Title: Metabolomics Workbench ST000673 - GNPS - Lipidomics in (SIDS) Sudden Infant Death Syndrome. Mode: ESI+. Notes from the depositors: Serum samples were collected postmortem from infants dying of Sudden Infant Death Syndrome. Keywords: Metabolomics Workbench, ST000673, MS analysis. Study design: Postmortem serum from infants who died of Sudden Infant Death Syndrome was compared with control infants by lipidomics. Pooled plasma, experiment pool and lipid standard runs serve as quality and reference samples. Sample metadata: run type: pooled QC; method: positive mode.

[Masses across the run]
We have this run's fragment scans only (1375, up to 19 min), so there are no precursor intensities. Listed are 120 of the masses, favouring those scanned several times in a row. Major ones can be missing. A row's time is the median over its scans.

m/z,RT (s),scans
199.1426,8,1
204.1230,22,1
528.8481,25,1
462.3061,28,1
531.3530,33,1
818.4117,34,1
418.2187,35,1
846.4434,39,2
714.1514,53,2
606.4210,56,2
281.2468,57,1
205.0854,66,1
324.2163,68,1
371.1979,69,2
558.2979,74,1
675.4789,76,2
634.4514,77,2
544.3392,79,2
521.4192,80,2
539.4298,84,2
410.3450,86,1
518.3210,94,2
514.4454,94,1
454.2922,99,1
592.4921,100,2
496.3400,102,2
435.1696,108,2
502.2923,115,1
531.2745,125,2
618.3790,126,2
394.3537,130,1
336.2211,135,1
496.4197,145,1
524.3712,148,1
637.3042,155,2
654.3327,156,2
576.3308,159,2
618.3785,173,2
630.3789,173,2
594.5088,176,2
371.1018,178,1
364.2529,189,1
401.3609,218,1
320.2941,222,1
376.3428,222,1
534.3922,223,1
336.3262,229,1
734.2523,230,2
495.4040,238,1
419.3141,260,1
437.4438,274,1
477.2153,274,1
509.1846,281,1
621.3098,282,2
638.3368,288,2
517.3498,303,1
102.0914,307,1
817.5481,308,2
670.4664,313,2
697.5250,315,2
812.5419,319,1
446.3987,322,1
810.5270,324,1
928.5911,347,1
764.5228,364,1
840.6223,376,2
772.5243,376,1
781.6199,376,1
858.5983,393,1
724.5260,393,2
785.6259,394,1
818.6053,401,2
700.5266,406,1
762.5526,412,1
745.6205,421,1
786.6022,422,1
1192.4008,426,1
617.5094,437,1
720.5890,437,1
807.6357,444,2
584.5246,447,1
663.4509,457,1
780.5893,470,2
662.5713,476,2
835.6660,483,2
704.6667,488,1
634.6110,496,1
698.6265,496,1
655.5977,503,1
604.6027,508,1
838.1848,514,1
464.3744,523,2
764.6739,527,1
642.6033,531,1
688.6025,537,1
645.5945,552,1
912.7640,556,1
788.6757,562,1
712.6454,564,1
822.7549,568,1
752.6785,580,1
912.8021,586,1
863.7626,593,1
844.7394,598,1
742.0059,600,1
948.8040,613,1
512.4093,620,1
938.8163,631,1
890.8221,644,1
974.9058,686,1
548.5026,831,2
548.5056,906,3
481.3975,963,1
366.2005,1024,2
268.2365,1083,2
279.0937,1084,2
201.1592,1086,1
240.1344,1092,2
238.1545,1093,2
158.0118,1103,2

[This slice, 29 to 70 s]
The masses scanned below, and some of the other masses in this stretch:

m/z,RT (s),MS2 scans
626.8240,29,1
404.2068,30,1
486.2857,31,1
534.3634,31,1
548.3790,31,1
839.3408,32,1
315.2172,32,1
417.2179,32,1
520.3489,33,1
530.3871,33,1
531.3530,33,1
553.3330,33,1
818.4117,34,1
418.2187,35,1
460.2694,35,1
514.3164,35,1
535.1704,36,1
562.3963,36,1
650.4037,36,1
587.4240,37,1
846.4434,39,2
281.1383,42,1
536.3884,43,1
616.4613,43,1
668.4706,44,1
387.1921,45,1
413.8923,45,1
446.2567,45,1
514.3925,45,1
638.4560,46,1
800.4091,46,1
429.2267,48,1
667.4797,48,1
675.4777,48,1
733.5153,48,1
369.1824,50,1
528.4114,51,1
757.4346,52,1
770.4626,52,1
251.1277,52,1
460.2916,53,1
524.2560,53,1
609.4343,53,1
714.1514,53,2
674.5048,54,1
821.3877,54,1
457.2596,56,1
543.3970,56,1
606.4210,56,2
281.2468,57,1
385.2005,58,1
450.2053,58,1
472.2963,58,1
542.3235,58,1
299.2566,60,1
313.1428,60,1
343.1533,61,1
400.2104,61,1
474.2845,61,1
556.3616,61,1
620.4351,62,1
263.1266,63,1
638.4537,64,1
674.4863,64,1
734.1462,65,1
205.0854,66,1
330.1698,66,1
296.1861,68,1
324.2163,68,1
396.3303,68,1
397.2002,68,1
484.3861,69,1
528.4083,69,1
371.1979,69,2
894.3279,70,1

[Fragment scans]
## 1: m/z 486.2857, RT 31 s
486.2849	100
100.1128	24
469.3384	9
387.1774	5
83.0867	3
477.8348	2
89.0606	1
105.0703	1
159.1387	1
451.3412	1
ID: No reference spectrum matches. No formula scored well. By mass alone: 159.1387 C9H19O2+, 105.0703 C8H9+, 100.1128 C6H14N+, 89.0606 C4H9O2+.

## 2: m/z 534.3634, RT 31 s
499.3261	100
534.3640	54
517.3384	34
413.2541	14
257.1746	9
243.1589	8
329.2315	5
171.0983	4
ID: Best ion formula, uncertain: C27H52NO9+. Estimated probability 0.54.

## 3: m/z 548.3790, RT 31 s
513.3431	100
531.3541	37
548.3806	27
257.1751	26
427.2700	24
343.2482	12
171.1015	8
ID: Assigned product ions: 531.3541 C28H51O9+, 513.3431 C28H49O8+. Ion C28H54NO9+, likely [M+NH4]+ of C28H50O9; structure open. Estimated probability 0.83.

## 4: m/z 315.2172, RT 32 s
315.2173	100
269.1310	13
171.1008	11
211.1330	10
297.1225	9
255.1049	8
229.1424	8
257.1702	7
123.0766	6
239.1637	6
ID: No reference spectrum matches. No formula scored well.

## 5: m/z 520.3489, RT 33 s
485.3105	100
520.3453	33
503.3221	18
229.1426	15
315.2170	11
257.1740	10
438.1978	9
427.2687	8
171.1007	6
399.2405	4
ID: Assigned product ions: 503.3221 C26H47O9+, 485.3105 C26H45O8+, 315.2170 C17H31O5+, 229.1426 C12H21O4+. Ion C26H50NO9+, likely [M+NH4]+ of C26H46O9; structure open. Estimated probability 0.97.
Chance of each structure for C26H46O9 [M+NH4]+: O=C(O)CCCCCCCC(=O)OCCCCCOC(=O)CCCCCCCC(=O)OCCCO (in silico): 15% | not listed: 85%

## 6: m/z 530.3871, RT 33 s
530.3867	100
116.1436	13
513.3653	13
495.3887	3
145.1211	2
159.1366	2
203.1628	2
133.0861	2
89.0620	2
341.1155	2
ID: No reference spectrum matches. No formula scored well. By mass alone: 116.1436 C7H18N+.

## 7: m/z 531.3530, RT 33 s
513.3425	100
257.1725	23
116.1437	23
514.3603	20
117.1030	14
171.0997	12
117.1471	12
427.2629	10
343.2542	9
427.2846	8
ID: Comes out with scan 3, and the two masses fit one molecule, C28H50O9, as [M+NH4]+ there and [M+H]+ here. The ion is then C28H51O9+.

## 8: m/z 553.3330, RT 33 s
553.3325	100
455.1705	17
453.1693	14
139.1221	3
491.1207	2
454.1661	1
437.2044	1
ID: Comes out with scan 3, and together they fit one molecule, C28H50O9, as [M+NH4]+ there and [M+Na]+ here. So this ion is probably C28H50NaO9+.

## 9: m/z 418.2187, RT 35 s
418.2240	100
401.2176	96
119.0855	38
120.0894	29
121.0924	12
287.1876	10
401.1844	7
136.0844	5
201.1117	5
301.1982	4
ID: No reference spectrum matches. Candidate ion formulas, none certain: C18H32N3O8+ 0.45. By mass alone: 119.0855 C9H11+.

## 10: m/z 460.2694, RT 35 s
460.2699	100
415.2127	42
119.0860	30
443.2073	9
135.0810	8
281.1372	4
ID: Best ion formula, uncertain: C26H38NO6+. Estimated probability 0.59.

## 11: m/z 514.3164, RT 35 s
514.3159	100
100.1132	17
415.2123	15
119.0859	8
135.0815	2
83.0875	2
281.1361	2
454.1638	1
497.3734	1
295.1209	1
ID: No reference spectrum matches. No formula scored well. By mass alone: 135.0815 C9H11O+, 119.0859 C9H11+.

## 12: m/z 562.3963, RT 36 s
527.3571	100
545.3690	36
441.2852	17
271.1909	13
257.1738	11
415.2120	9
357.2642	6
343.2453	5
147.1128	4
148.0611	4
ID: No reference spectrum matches. No formula scored well. Precursor loses NH3 to 545.3690, H2O + NH3 to 527.3571.

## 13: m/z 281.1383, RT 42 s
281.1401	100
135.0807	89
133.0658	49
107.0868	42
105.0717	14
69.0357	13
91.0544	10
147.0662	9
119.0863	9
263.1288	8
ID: Ion formula C15H21O5+; adduct and structure open. Estimated probability 0.99.

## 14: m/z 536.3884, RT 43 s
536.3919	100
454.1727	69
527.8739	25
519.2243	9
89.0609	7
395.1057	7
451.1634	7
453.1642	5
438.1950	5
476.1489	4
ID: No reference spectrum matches. No formula scored well.

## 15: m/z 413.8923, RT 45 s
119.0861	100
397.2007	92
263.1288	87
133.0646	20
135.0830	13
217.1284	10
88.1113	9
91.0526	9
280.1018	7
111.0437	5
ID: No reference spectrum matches. No formula scored well. By mass alone: 119.0861 C9H11+, 88.1113 C5H14N+.

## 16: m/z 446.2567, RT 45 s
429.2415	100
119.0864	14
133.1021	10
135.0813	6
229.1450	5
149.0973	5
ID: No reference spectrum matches. No formula scored well. By mass alone: 135.0813 C9H11O+, 133.1021 C10H13+, 119.0864 C9H11+.

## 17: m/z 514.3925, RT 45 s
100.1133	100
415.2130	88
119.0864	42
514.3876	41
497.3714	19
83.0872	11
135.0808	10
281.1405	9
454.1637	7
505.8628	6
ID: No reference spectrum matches. No formula scored well. By mass alone: 135.0808 C9H11O+, 119.0864 C9H11+.

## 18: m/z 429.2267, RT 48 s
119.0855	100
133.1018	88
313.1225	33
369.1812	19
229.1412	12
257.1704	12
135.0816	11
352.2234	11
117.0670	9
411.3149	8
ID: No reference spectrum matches. No formula scored well. By mass alone: 133.1018 C10H13+, 119.0855 C9H11+.

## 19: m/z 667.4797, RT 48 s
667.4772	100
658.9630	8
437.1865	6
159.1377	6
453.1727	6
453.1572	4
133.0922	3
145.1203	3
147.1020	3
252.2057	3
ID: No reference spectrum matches. No formula scored well. By mass alone: 147.1020 C7H15O3+.

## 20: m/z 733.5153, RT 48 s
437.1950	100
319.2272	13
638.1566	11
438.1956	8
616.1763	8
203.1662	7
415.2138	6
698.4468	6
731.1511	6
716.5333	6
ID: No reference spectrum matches. Candidate ion formulas, none certain: C38H74N2O9P+ 0.14.

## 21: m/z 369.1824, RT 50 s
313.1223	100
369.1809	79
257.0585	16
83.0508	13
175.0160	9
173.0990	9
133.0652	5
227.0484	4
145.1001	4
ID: Best ion formula, uncertain: C21H25N2O4+. A better scan would help confirm this. Much of the strong signal is not assigned to this ion.

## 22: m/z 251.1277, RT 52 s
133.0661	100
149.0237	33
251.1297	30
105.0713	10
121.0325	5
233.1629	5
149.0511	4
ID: Ion formula C14H19O4+; adduct and structure open. A better scan would help confirm this.

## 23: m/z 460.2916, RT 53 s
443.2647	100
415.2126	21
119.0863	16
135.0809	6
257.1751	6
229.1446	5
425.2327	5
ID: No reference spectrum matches. No formula scored well. Precursor loses NH3 to 443.2647. By mass alone: 135.0809 C9H11O+, 119.0863 C9H11+.

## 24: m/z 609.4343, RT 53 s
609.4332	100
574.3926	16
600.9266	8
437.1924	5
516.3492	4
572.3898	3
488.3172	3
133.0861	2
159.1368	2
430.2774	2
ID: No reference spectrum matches. No formula scored well.

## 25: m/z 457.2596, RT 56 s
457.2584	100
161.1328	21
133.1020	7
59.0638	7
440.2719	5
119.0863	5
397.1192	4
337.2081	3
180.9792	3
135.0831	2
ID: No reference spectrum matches. No formula scored well. By mass alone: 161.1328 C12H17+, 133.1020 C10H13+, 119.0863 C9H11+.

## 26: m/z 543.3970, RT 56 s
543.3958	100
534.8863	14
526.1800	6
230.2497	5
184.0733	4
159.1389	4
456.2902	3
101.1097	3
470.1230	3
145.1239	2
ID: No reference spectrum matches. No formula scored well. By mass alone: 159.1389 C9H19O2+.

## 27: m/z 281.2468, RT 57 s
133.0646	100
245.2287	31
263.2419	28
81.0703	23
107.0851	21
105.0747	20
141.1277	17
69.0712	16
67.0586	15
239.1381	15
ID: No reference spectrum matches. No formula scored well. By mass alone: 141.1277 C9H17O+, 107.0851 C8H11+, 81.0703 C6H9+.

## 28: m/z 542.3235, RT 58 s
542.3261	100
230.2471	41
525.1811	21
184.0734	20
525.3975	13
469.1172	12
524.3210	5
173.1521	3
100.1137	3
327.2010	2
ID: lysophosphatidylcholine; LPC 20:5; C28H48NO7P; [M+H]+. Double-bond position and branching are not determined.

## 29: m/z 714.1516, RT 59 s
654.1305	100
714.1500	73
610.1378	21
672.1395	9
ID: Ion C21H36N3O22S+; neutral C21H35N3O22S, RDBE 6; structure open.

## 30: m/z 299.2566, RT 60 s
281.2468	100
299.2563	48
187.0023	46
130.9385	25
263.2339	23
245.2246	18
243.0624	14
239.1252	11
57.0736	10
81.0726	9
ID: Best ion formula, uncertain: C18H35O3+. A better scan would help confirm this.

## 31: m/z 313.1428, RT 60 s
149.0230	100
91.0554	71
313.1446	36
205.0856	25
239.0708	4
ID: [M+H]+ of C19H20O4; probably Benzyl butyl phthalate, CCCCOC(=O)c1ccccc1C(=O)OCc1ccccc1 or a near isomer. Estimated probability 0.81. Likely class: Benzene and substituted derivatives.
Chance of each structure for C19H20O4 [M+H]+: Benzyl butyl phthalate, CCCCOC(=O)c1ccccc1C(=O)OCc1ccccc1: 45% | not listed: 55%

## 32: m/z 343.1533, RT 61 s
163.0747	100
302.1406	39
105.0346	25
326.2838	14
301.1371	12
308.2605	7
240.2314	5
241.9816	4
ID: [M+H]+ of C20H22O5; best candidate, uncertain: Di(propylene glycol) dibenzoate, CC(COCC(C)OC(=O)c1ccccc1)OC(=O)c1ccccc1. A better scan would help confirm this. Estimated probability 0.55.
Chance of each structure for C20H22O5 [M+H]+: Di(propylene glycol) dibenzoate, CC(COCC(C)OC(=O)c1ccccc1)OC(=O)c1ccccc1: 55% | 2-(2-benzoyloxypropoxy)propyl benzoate, CC(COC(=O)c1ccccc1)OCC(C)OC(=O)c1ccccc1: 9% | 3-(3-benzoyloxypropoxy)propyl benzoate, O=C(OCCCOCCCOC(=O)c1ccccc1)c1ccccc1: 8% | 2-(1-benzoyloxypropan-2-yloxy)propyl benzoate, CC(COC(=O)c1ccccc1)OC(C)COC(=O)c1ccccc1: 7% | not listed: 21%

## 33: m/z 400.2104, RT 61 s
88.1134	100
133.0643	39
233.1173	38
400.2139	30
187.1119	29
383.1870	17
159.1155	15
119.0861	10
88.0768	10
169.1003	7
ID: Best ion formula, uncertain: C23H30NO5+. Estimated probability 0.72.

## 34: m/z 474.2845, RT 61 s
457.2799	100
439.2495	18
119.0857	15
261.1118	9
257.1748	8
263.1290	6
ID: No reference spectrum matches. Candidate ion formulas, none certain: C27H40NO6+ 0.63. If C27H40NO6+: peaks explained: 439.2495 C27H35O5+, 119.0857 C9H11+. Precursor loses H2O + NH3 to 439.2495.

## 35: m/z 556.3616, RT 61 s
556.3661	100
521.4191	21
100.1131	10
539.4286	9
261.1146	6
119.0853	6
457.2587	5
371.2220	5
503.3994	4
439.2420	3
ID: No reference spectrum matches. No formula scored well. By mass alone: 119.0853 C9H11+, 100.1131 C6H14N+.

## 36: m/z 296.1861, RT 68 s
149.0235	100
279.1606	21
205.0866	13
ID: Ion formula C16H26NO4+; adduct and structure open. Estimated probability 1.00.

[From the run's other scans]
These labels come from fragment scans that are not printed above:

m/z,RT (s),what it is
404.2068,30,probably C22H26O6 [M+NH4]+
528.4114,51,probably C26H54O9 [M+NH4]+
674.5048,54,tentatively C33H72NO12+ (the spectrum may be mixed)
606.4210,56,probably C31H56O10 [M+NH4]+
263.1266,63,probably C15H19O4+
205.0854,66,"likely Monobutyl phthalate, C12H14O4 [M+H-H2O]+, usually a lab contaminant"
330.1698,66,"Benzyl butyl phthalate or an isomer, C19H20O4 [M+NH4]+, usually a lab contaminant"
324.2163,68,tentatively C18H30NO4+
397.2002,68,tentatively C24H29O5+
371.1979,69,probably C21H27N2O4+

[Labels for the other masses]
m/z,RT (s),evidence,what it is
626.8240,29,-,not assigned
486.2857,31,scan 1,not assigned
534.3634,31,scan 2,tentatively C27H52NO9+
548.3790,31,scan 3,probably C28H50O9 [M+NH4]+
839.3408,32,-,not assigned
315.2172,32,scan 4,not assigned
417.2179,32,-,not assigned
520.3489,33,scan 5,probably C26H46O9 [M+NH4]+
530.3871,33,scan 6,not assigned
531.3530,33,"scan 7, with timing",probably [M+H]+ of the molecule that gives 548.3790 (C28H50O9)
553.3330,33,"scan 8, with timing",probably [M+Na]+ of the molecule that gives 548.3790 (C28H50O9)
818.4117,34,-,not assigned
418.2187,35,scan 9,not assigned
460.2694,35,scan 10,tentatively C26H38NO6+
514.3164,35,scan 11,not assigned
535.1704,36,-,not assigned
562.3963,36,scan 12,not assigned
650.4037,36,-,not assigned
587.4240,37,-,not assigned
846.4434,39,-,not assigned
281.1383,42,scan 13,C15H21O5+
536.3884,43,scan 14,not assigned
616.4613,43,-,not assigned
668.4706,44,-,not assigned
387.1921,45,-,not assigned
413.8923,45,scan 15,not assigned
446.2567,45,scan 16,not assigned
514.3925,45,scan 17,not assigned
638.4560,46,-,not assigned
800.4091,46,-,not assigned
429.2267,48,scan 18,not assigned
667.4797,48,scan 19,not assigned
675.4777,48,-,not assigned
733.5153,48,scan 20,not assigned
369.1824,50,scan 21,tentatively C21H25N2O4+ (the spectrum may be mixed)
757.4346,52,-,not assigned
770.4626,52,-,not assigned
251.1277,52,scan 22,probably C14H19O4+
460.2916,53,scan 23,not assigned
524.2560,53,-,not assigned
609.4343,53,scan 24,not assigned
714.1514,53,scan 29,C21H36N3O22S+
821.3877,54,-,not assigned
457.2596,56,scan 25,not assigned
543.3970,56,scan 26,not assigned
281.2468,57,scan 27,not assigned
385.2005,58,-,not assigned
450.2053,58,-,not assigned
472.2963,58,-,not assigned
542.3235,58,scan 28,"LPC 20:5, C28H48NO7P [M+H]+"
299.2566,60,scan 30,tentatively C18H35O3+
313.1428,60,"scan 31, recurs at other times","likely Benzyl butyl phthalate or an isomer, C19H20O4 [M+H]+, usually a lab contaminant (perhaps background, or a peak's tail)"
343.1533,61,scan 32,"tentatively Di(propylene glycol) dibenzoate, C20H22O5 [M+H]+, usually a lab contaminant"
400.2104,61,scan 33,tentatively C23H30NO5+
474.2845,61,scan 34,not assigned
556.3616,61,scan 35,not assigned
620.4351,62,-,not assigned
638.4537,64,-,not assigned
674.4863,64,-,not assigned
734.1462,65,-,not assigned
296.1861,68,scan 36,C16H26NO4+
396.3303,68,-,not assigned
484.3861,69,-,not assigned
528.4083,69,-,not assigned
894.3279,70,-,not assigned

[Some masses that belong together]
- At 31 s, 3 masses probably come from one molecule, C28H50O9: 548.3790 [M+NH4]+, 531.3530 [M+H]+ and 553.3330 [M+Na]+.